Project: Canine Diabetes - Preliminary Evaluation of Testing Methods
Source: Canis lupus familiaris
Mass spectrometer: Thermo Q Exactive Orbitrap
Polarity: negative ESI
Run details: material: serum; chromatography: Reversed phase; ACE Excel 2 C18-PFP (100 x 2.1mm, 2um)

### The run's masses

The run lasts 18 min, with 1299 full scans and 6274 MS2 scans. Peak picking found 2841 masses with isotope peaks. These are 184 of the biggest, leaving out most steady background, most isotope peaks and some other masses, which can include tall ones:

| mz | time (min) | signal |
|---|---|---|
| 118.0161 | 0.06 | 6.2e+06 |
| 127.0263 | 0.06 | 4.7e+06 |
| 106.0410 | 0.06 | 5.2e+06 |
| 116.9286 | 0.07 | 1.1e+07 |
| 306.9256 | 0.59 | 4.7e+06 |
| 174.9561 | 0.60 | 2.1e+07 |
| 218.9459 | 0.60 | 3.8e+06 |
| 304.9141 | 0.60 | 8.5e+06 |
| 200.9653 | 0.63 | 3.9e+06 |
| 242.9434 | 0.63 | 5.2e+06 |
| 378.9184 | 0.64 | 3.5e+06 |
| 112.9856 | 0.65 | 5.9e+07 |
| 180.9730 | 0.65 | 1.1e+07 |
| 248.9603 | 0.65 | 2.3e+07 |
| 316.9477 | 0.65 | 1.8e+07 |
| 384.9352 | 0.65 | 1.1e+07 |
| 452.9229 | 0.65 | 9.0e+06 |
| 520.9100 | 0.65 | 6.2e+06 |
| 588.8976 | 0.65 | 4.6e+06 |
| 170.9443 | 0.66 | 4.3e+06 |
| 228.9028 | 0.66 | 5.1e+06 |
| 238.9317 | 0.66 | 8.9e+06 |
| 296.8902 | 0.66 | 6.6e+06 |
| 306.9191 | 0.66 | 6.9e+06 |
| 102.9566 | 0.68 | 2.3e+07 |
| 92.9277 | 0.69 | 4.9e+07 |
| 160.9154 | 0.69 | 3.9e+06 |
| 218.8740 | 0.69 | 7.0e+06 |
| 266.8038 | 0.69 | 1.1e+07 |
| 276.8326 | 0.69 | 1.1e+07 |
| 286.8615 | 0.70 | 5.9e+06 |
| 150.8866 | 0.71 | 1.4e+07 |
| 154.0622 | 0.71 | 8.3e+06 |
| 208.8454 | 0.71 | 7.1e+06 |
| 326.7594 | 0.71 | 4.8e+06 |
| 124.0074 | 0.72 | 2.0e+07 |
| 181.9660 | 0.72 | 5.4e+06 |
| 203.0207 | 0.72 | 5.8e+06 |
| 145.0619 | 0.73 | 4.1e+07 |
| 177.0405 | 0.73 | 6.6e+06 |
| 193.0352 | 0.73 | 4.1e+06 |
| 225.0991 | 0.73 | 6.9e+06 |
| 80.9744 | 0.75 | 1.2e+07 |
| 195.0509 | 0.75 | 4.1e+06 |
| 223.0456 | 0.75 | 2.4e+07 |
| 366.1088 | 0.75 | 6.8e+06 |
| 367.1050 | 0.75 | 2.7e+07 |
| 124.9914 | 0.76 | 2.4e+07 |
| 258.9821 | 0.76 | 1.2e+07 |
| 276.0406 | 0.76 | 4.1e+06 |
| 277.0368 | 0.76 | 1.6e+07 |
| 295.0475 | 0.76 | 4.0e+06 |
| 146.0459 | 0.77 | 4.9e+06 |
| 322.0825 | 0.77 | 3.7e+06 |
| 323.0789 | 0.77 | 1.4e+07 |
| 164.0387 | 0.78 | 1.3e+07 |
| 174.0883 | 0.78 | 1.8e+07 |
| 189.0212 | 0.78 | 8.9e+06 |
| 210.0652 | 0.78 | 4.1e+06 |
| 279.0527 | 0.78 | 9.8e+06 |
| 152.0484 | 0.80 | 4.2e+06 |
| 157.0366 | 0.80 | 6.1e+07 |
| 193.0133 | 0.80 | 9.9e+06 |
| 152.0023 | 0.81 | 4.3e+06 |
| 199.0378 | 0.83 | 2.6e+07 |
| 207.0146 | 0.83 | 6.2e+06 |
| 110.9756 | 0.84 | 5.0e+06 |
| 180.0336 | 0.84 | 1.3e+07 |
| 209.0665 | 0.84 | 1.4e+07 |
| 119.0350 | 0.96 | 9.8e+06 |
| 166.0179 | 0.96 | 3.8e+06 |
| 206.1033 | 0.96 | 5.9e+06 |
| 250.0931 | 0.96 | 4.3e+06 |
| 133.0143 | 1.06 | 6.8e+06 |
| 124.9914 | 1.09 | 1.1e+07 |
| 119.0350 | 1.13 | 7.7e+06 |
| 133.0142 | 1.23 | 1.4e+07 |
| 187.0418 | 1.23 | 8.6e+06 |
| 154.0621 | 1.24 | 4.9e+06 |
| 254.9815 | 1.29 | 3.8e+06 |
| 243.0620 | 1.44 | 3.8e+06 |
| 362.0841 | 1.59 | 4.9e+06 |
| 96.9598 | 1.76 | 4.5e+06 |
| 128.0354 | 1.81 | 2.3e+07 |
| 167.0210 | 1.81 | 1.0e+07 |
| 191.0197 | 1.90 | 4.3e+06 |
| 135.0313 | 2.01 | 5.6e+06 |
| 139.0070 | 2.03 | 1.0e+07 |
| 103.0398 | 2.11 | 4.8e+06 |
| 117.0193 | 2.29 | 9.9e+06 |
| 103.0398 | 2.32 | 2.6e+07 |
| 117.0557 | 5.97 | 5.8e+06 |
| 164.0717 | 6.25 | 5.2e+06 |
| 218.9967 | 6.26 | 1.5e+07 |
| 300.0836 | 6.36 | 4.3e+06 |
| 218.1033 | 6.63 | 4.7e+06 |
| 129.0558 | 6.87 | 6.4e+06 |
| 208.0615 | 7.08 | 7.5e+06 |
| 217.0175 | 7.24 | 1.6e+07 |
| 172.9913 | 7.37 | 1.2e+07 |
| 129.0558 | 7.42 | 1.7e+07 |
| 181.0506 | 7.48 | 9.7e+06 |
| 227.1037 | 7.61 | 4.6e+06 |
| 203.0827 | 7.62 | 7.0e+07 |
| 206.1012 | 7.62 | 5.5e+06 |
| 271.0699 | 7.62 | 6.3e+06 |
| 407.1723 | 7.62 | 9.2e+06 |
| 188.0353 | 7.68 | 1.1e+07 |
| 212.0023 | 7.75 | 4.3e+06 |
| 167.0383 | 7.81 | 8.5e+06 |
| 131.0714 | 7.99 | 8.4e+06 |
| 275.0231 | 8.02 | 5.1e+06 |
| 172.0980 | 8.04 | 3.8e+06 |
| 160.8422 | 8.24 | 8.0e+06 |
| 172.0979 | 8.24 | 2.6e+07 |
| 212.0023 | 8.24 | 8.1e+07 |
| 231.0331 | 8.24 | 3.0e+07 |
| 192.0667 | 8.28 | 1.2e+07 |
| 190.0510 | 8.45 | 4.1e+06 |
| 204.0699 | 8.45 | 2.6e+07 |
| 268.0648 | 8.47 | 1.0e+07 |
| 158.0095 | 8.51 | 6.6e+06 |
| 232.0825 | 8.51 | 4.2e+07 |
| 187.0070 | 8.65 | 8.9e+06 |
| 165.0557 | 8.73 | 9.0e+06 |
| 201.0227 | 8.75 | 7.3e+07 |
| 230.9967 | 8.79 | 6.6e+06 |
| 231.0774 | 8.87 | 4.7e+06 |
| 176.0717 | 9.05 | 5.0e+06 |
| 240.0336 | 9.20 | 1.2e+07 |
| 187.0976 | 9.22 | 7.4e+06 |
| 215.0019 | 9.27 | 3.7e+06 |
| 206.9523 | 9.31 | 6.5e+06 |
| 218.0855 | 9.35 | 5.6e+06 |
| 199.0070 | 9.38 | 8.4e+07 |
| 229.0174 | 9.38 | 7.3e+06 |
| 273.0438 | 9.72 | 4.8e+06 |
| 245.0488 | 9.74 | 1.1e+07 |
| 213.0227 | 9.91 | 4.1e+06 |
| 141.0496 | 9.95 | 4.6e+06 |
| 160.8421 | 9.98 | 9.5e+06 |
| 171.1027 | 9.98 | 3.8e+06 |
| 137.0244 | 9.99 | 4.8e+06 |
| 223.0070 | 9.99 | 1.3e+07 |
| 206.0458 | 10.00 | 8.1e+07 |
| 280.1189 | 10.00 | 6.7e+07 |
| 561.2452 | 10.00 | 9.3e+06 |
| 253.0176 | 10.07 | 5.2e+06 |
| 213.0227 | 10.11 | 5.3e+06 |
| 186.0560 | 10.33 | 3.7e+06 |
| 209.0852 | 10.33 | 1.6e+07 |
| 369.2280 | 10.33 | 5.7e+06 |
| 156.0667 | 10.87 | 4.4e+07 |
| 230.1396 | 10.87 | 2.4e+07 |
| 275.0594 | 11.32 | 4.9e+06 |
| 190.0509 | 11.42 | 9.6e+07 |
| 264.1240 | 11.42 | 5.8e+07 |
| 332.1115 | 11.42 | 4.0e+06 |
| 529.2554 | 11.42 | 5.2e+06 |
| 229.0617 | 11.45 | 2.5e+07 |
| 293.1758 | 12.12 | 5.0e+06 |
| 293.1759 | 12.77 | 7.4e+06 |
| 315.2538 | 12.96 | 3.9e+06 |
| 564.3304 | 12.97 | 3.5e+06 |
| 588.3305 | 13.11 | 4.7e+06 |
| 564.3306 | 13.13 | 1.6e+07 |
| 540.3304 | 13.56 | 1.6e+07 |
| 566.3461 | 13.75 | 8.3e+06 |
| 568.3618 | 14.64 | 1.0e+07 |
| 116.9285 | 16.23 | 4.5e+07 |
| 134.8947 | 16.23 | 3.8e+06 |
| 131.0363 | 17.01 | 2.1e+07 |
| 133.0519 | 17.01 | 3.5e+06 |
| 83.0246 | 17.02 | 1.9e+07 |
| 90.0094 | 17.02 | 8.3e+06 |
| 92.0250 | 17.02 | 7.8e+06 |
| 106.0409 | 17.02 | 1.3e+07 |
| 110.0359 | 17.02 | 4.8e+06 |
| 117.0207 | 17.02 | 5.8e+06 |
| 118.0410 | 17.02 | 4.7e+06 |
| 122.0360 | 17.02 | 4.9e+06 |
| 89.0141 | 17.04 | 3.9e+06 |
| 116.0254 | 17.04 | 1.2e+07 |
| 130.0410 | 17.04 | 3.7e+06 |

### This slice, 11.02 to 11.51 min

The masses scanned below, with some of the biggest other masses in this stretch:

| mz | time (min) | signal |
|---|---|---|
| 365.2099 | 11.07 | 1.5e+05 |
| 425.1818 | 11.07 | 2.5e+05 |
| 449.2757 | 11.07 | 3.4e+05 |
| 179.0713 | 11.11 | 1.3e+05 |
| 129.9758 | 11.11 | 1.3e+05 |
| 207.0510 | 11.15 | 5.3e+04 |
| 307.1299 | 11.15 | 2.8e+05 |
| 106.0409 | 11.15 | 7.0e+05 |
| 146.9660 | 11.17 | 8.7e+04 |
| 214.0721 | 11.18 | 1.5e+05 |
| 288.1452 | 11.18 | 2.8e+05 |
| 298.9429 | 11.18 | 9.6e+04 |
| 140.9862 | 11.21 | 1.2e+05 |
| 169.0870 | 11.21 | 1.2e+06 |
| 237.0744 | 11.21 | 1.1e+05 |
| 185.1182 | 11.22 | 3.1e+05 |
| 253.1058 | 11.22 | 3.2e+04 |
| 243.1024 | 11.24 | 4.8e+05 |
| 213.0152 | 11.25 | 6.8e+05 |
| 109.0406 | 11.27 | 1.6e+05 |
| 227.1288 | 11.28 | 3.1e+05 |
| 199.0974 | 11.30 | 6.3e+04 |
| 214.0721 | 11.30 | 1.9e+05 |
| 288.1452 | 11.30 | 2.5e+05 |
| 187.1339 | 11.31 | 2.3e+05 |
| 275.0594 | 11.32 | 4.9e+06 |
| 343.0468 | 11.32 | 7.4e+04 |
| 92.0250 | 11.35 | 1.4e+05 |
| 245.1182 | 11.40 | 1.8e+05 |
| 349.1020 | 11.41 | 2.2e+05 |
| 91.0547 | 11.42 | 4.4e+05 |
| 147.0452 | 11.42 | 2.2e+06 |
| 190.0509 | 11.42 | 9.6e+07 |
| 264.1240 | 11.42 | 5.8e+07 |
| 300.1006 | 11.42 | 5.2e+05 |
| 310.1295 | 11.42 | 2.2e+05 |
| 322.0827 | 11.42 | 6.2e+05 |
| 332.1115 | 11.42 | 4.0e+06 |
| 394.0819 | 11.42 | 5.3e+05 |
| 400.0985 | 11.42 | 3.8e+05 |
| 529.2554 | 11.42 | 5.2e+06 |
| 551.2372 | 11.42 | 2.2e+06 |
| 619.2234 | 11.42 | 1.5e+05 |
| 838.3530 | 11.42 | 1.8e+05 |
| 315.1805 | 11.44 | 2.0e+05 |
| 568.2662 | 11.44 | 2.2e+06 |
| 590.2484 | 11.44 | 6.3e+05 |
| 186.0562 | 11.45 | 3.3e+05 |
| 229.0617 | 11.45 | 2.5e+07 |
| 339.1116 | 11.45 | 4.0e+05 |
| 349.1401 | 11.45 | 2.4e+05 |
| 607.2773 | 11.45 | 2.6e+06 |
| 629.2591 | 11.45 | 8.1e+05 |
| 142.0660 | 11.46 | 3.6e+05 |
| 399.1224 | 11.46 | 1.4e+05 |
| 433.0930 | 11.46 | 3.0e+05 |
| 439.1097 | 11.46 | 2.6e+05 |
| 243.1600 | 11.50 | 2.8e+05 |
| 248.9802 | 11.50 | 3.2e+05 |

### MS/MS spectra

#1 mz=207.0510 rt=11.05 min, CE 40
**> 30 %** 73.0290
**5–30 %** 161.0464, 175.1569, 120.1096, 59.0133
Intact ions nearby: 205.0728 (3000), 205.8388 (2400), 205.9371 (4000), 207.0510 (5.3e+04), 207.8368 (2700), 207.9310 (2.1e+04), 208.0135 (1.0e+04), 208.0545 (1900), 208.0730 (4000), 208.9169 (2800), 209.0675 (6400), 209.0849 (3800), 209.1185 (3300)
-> The ion is C7H11O7-. (p = 0.99).
Fragment ions: 161.0464 C6H9O5- loss of CH2O2; 73.0290 C3H5O2- loss of C4H6O5; 59.0133 C2H3O2- loss of C5H8O5

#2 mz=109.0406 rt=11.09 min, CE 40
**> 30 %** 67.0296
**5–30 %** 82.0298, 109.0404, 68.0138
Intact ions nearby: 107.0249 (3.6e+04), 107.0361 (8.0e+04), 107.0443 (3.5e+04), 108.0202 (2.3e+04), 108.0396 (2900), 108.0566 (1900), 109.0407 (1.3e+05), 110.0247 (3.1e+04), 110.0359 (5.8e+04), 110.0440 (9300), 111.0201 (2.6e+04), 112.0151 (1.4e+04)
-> Ion C5H5N2O-, likely [M-H]- of C5H6N2O; structure open. (p = 0.98).
Fragment ions: 109.0404 C5H5N2O- (precursor); 82.0298 C4H4NO- loss of HCN; 68.0138 C3H2NO- loss of C2H3N; 67.0296 C3H3N2- loss of C2H2O
Candidates for C5H6N2O [M-H]-, with the chance of each: N-[(Z)-2-cyanoethenyl]acetamide, CC(=O)NC=CC#N, p=0.43; N-(1-cyanoethenyl)acetamide, C=C(C#N)NC(C)=O, p=0.08; other, p=0.49

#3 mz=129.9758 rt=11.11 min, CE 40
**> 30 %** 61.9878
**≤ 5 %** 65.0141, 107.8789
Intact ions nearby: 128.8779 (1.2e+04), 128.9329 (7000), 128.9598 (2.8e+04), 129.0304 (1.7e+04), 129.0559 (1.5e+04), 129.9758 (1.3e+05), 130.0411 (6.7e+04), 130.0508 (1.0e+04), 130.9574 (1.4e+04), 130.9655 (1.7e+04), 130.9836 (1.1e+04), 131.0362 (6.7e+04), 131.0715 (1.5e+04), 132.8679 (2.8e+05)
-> Reads as inorganic or metal-containing ion. (p = 0.65)

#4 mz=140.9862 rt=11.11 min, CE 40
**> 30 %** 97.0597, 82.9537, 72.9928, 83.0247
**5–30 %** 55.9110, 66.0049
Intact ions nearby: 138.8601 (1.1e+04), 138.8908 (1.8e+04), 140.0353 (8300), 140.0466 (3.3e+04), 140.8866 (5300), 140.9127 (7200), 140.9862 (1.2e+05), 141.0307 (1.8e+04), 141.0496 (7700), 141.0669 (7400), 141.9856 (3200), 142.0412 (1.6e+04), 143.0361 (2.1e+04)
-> No annotation.

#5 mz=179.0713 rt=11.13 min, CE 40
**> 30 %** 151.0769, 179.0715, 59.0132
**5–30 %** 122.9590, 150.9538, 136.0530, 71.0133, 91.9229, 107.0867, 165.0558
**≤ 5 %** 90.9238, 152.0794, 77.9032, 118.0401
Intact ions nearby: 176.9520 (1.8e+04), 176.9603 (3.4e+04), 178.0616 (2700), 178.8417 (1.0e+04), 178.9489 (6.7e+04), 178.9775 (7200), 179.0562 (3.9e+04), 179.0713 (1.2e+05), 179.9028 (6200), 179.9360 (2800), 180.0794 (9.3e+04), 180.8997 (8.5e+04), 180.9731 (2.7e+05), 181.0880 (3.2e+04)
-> Neutral losses: CO to 151.0769. The spectrum may be mixed.

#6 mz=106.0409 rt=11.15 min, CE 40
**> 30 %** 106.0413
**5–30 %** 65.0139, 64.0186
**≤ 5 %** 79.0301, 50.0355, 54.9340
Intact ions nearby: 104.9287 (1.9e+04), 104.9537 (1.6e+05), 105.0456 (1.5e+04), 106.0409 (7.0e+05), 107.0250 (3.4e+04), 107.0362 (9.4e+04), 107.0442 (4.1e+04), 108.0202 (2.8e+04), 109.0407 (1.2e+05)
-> Ion C5H4N3-, likely [M-H]- of C5H5N3; structure open. (p = 0.98).
Fragment ions: 106.0413 C5H4N3- (precursor); 79.0301 C4H3N2- loss of HCN; 65.0139 C3HN2- loss of C2H3N; 64.0186 C4H2N- loss of CH2N2
Candidates for C5H5N3 [M-H]-, with the chance of each: 2-(1-aminoethylidene)propanedinitrile, CC(N)=C(C#N)C#N, p=0.06; CC(CC#N)=NC#N (in silico), p=0.05; other, p=0.89

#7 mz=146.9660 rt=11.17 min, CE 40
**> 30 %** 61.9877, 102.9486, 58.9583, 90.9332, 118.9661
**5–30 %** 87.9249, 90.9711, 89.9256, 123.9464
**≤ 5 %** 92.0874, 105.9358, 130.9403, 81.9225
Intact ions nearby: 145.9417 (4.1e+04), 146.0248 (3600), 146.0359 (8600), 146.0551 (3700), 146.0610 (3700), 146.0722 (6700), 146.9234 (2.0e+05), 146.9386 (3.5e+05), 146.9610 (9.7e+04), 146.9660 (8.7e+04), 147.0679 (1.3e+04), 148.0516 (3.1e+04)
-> Reads as inorganic or metal-containing ion. (p = 0.80) The spectrum may be mixed.

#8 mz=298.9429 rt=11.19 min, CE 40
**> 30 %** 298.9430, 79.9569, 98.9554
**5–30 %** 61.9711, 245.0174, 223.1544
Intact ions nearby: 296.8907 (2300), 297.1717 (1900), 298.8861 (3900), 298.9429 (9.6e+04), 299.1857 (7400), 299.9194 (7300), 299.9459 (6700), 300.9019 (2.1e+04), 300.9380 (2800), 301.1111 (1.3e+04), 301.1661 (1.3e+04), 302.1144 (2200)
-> Reads as inorganic or metal-containing ion. (p = 0.65)

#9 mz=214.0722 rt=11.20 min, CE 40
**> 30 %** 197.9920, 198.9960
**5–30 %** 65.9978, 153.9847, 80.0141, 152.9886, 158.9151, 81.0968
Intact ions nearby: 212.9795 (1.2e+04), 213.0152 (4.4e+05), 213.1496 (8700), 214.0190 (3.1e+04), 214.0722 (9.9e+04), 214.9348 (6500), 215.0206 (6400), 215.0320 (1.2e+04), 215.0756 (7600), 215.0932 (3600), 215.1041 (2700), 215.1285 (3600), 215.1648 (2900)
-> The ion is C9H12NO5-. This scan alone may not settle the call. Some main peaks are unassigned, so the spectrum may be mixed.

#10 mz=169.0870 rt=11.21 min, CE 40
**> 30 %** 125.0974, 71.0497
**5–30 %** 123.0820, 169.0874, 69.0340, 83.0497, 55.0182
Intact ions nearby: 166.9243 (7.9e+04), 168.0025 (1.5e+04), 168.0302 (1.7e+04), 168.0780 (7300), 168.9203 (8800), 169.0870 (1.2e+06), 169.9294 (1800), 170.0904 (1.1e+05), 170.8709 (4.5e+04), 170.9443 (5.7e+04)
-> The ion is C9H13O3-. This ion alone may not settle the call. (p = 0.98).
Fragment ions: 169.0874 C9H13O3- (precursor); 125.0974 C8H13O- loss of CO2; 123.0820 C8H11O- loss of CH2O2; 83.0497 C5H7O- loss of C4H6O2; 71.0497 C4H7O- loss of C5H6O2; 69.0340 C4H5O- loss of C5H8O2; 55.0182 C3H3O- loss of C6H10O2

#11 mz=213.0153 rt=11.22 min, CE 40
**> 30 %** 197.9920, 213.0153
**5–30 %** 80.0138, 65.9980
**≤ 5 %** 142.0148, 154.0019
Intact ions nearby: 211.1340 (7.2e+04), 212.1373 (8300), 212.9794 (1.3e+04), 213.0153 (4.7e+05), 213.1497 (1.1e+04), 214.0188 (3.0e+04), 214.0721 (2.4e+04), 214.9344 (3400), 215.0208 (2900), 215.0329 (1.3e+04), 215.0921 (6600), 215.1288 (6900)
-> Ion formula probably C7H5N2O6-. (p = 0.67).
Fragment ions: 213.0153 C7H5N2O6- (precursor); 142.0148 C5H4NO4- loss of C2HNO2; 80.0138 C4H2NO- loss of C3H3NO5; 65.9980 C3NO- loss of C4H5NO5

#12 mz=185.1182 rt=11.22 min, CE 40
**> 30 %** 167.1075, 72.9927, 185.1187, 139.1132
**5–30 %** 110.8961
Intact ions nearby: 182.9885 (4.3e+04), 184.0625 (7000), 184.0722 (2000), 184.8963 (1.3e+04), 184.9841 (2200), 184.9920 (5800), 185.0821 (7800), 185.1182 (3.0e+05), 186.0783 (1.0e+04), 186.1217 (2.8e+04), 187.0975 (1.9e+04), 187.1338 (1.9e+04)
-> The ion is C10H17O3-. (p = 1.00).
Fragment ions: 185.1187 C10H17O3- (precursor); 167.1075 C10H15O2- loss of H2O; 139.1132 C9H15O- loss of CH2O2; 72.9927 C2HO3- loss of C8H16

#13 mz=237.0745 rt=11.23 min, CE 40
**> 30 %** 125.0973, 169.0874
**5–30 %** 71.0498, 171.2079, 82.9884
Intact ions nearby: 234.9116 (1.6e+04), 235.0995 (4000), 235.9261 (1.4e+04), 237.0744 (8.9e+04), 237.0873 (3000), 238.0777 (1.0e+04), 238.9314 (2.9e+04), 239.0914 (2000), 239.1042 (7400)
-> No annotation.

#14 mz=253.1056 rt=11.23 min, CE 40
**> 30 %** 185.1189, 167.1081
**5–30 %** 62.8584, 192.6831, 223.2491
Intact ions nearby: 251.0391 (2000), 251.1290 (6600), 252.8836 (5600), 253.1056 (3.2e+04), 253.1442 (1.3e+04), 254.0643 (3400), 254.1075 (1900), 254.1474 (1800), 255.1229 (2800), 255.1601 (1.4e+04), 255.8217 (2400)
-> Tentatively the lipid FA 10:1;O (C10H18O3, [M-H+HCOONa]-). This ion alone may not settle the call. (p = 0.61).
Fragment ions: 185.1189 C10H17O3- loss of CHNaO2; 167.1081 C10H15O2- loss of CH3NaO3

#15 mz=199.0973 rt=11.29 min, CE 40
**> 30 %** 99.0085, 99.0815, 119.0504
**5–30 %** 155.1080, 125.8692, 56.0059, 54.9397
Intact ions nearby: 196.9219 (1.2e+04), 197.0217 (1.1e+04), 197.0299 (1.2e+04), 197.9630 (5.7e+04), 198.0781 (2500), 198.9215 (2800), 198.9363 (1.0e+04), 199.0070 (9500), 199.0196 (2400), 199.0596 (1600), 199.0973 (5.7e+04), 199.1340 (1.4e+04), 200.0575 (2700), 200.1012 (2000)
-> The ion is C10H15O4-. (p = 1.00).
Fragment ions: 155.1080 C9H15O2- loss of CO2; 119.0504 C8H7O-; 99.0815 C6H11O- loss of C4H4O3; 99.0085 C4H3O3- loss of C6H12O

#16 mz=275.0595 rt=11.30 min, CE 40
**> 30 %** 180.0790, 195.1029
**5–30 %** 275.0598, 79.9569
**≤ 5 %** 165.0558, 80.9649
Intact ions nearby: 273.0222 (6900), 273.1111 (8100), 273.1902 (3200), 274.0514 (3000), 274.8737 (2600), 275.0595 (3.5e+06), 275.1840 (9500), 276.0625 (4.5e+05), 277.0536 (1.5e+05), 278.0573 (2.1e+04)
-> The ion is C11H15O6S-. (p = 1.00). Class: Organic sulfuric acids and derivatives.
Fragment ions: 275.0598 C11H15O6S- (precursor); 195.1029 C11H15O3- loss of SO3; 180.0790 C10H12O3-•

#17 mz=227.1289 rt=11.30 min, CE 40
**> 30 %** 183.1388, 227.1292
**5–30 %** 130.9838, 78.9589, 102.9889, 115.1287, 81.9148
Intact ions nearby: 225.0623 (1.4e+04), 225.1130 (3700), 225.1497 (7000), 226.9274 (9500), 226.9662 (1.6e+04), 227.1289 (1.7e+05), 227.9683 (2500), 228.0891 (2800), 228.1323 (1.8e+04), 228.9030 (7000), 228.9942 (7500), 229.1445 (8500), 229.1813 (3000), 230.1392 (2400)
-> Ion C12H19O4-, likely [M-H]- of C12H20O4; structure open. (p = 0.99).
Fragment ions: 227.1292 C12H19O4- (precursor); 183.1388 C11H19O2- loss of CO2

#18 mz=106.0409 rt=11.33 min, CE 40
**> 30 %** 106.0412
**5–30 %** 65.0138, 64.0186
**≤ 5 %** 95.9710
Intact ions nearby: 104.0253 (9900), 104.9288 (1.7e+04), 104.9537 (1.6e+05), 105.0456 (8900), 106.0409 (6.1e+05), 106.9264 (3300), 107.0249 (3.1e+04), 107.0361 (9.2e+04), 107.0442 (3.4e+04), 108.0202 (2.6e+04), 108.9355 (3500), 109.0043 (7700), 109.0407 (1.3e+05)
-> Ion C5H4N3-, likely [M-H]- of C5H5N3; structure open. (p = 0.95).
Fragment ions: 106.0412 C5H4N3- (precursor); 65.0138 C3HN2- loss of C2H3N; 64.0186 C4H2N- loss of CH2N2
Candidates for C5H5N3 [M-H]-, with the chance of each: 5H-imidazo[1,2-b]pyrazole, c1cn2[nH]ccc2n1, p=0.14; other, p=0.86

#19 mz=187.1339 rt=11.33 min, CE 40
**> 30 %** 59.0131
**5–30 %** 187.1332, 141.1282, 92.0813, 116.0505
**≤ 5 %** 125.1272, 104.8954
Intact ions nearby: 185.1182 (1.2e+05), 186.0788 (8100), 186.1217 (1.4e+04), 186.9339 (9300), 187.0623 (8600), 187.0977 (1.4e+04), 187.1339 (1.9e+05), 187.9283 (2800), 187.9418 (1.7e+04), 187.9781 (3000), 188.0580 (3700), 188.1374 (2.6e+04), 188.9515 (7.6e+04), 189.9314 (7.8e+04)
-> The ion is C10H19O3-. (p = 1.00).
Fragment ions: 187.1332 C10H19O3- (precursor); 141.1282 C9H17O- loss of CH2O2; 59.0131 C2H3O2- loss of C8H16O

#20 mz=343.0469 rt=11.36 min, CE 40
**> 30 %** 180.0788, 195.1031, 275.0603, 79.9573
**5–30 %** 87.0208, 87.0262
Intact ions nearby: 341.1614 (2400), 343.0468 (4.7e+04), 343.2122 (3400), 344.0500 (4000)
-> Ion C12H16NaO8S-, likely [M-H+HCOONa]- of C11H16O6S; structure open. (p = 0.88). Class: Organic sulfuric acids and derivatives. This ion alone may not settle the call.
Fragment ions: 275.0603 C11H15O6S- loss of CHNaO2; 195.1031 C11H15O3- loss of CHNaO5S; 180.0788 C10H12O3-•

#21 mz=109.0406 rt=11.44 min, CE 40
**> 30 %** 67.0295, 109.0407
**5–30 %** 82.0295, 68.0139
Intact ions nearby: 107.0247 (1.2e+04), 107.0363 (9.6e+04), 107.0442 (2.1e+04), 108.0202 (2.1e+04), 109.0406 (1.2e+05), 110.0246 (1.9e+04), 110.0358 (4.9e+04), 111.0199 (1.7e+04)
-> Ion C5H5N2O-, likely [M-H]- of C5H6N2O; structure open. (p = 0.98).
Fragment ions: 109.0407 C5H5N2O- (precursor); 82.0295 C4H4NO- loss of HCN; 68.0139 C3H2NO- loss of C2H3N; 67.0295 C3H3N2- loss of C2H2O
Candidates for C5H6N2O [M-H]-, with the chance of each: N-[(Z)-2-cyanoethenyl]acetamide, CC(=O)NC=CC#N, p=0.43; N-(1-cyanoethenyl)acetamide, C=C(C#N)NC(C)=O, p=0.08; other, p=0.49

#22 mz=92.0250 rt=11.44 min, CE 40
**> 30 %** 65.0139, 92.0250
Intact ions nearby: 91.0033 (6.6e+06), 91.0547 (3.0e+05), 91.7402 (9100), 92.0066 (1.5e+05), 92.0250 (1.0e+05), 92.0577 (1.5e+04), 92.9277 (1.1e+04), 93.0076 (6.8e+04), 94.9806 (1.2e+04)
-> Ion C4H2N3-, likely [M-H]- of C4H3N3; structure open. (p = 0.93) Class: Organonitrogen compounds. This scan alone may not settle the call. The spectrum may be mixed.
Fragment ions: 92.0250 C4H2N3- (precursor); 65.0139 C3HN2- loss of HCN
Candidates for C4H3N3 [M-H]-, with the chance of each: 2-(aminomethylidene)propanedinitrile, N#CC(C#N)=CN, p=0.43; 2-aminobut-2-enedinitrile, N#CC=C(N)C#N, p=0.04; 1H-pyrazole-4-carbonitrile, N#Cc1cn[nH]c1, p=0.03; other, p=0.50

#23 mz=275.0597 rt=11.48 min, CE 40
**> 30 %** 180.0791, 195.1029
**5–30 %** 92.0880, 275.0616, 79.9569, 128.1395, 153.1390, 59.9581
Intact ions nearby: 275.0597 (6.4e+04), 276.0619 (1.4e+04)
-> Elutes with scan 20, and together they fit one molecule, C11H16O6S, as [M-H+HCOONa]- there and [M-H]- here. So this ion is probably C11H15O6S-.
Fragment ions: 275.0616 C11H15O6S- (precursor); 195.1029 C11H15O3- loss of SO3; 180.0791 C10H12O3-•

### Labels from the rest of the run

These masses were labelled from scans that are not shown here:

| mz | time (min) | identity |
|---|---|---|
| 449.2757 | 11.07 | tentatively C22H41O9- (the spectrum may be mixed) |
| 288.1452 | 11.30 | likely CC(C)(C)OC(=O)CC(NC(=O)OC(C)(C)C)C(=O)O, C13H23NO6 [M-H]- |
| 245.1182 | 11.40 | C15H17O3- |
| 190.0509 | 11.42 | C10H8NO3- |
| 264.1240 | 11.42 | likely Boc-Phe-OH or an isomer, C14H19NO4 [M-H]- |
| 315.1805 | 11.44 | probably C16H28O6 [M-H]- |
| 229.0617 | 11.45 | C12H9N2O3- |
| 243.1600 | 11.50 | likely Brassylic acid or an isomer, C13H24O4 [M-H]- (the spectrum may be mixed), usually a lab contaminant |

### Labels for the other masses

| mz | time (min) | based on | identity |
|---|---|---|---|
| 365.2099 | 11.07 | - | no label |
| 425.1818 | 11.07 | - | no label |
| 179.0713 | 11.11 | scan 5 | no label |
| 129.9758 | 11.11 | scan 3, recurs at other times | probably an inorganic or metal-containing ion (perhaps background, or a peak's tail) |
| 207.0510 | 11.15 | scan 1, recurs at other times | C7H11O7- (perhaps background, or a peak's tail) |
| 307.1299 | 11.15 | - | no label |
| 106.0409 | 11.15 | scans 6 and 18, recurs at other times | probably C5H5N3 [M-H]- (perhaps background, or a peak's tail) |
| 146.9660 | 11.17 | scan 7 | probably an inorganic or metal-containing ion |
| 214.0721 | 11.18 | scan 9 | probably C9H12NO5- (the spectrum may be mixed) |
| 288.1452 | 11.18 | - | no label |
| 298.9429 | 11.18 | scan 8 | probably an inorganic or metal-containing ion |
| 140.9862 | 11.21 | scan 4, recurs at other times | no label (perhaps background, or a peak's tail) |
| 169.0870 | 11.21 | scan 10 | probably C9H13O3- |
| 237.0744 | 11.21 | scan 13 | no label |
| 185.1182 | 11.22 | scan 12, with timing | probably [M-H]- of the molecule that gives 253.1058 (tentatively FA 10:1;O) |
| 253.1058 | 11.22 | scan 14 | tentatively FA 10:1;O, C10H18O3 [M-H+HCOONa]- |
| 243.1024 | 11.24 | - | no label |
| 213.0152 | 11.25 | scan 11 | tentatively C7H5N2O6- |
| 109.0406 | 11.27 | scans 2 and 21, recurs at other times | probably C5H6N2O [M-H]- (perhaps background, or a peak's tail) |
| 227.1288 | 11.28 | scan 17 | probably C12H20O4 [M-H]- |
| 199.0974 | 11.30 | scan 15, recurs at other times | C10H15O4- (perhaps background, or a peak's tail) |
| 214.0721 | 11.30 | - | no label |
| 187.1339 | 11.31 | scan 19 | C10H19O3- |
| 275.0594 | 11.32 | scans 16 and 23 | probably C11H16O6S [M-H]- |
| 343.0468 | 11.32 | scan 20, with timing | probably [M-H+HCOONa]- of the molecule that gives 275.0594 (C11H16O6S) |
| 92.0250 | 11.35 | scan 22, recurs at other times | probably C4H3N3 [M-H]- (the spectrum may be mixed) (perhaps background, or a peak's tail) |
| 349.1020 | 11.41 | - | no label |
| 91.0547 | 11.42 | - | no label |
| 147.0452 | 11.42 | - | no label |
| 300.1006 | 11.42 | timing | probably [M+Cl]- of the molecule that gives 264.1240 (likely Boc-Phe-OH or an isomer) |
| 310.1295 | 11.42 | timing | probably [M+HCOO]- of the molecule that gives 264.1240 (likely Boc-Phe-OH or an isomer) |
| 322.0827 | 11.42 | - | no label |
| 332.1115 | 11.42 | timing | probably [M-H+HCOONa]- of the molecule that gives 264.1240 (likely Boc-Phe-OH or an isomer) |
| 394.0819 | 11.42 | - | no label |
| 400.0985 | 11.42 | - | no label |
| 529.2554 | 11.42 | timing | probably [2M-H]- of the molecule that gives 264.1240 (likely Boc-Phe-OH or an isomer) |
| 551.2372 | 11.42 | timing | probably [2M+Na-2H]- of the molecule that gives 264.1240 (likely Boc-Phe-OH or an isomer) |
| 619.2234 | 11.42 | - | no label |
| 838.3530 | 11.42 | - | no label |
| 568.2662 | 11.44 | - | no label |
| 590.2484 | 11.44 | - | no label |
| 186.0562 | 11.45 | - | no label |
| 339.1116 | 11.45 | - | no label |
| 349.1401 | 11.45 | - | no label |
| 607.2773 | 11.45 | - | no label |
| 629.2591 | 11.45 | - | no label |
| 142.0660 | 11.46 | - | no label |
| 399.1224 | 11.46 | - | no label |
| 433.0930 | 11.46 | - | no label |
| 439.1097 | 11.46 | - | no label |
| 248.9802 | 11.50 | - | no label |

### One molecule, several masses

- At 11.22 min, 2 masses probably come from one molecule, tentatively FA 10:1;O (C10H18O3): 253.1058 [M-H+HCOONa]- and 185.1182 [M-H]-.
- At 11.32 min, 2 masses probably come from one molecule, C11H16O6S: 275.0594 [M-H]- and 343.0468 [M-H+HCOONa]-.
- At 11.42 min, 6 masses probably come from one molecule, likely Boc-Phe-OH or an isomer (C14H19NO4): 264.1240 [M-H]-, 310.1295 [M+HCOO]-, 300.1006 [M+Cl]-, 332.1115 [M-H+HCOONa]-, 529.2554 [2M-H]- and 551.2372 [2M+Na-2H]-.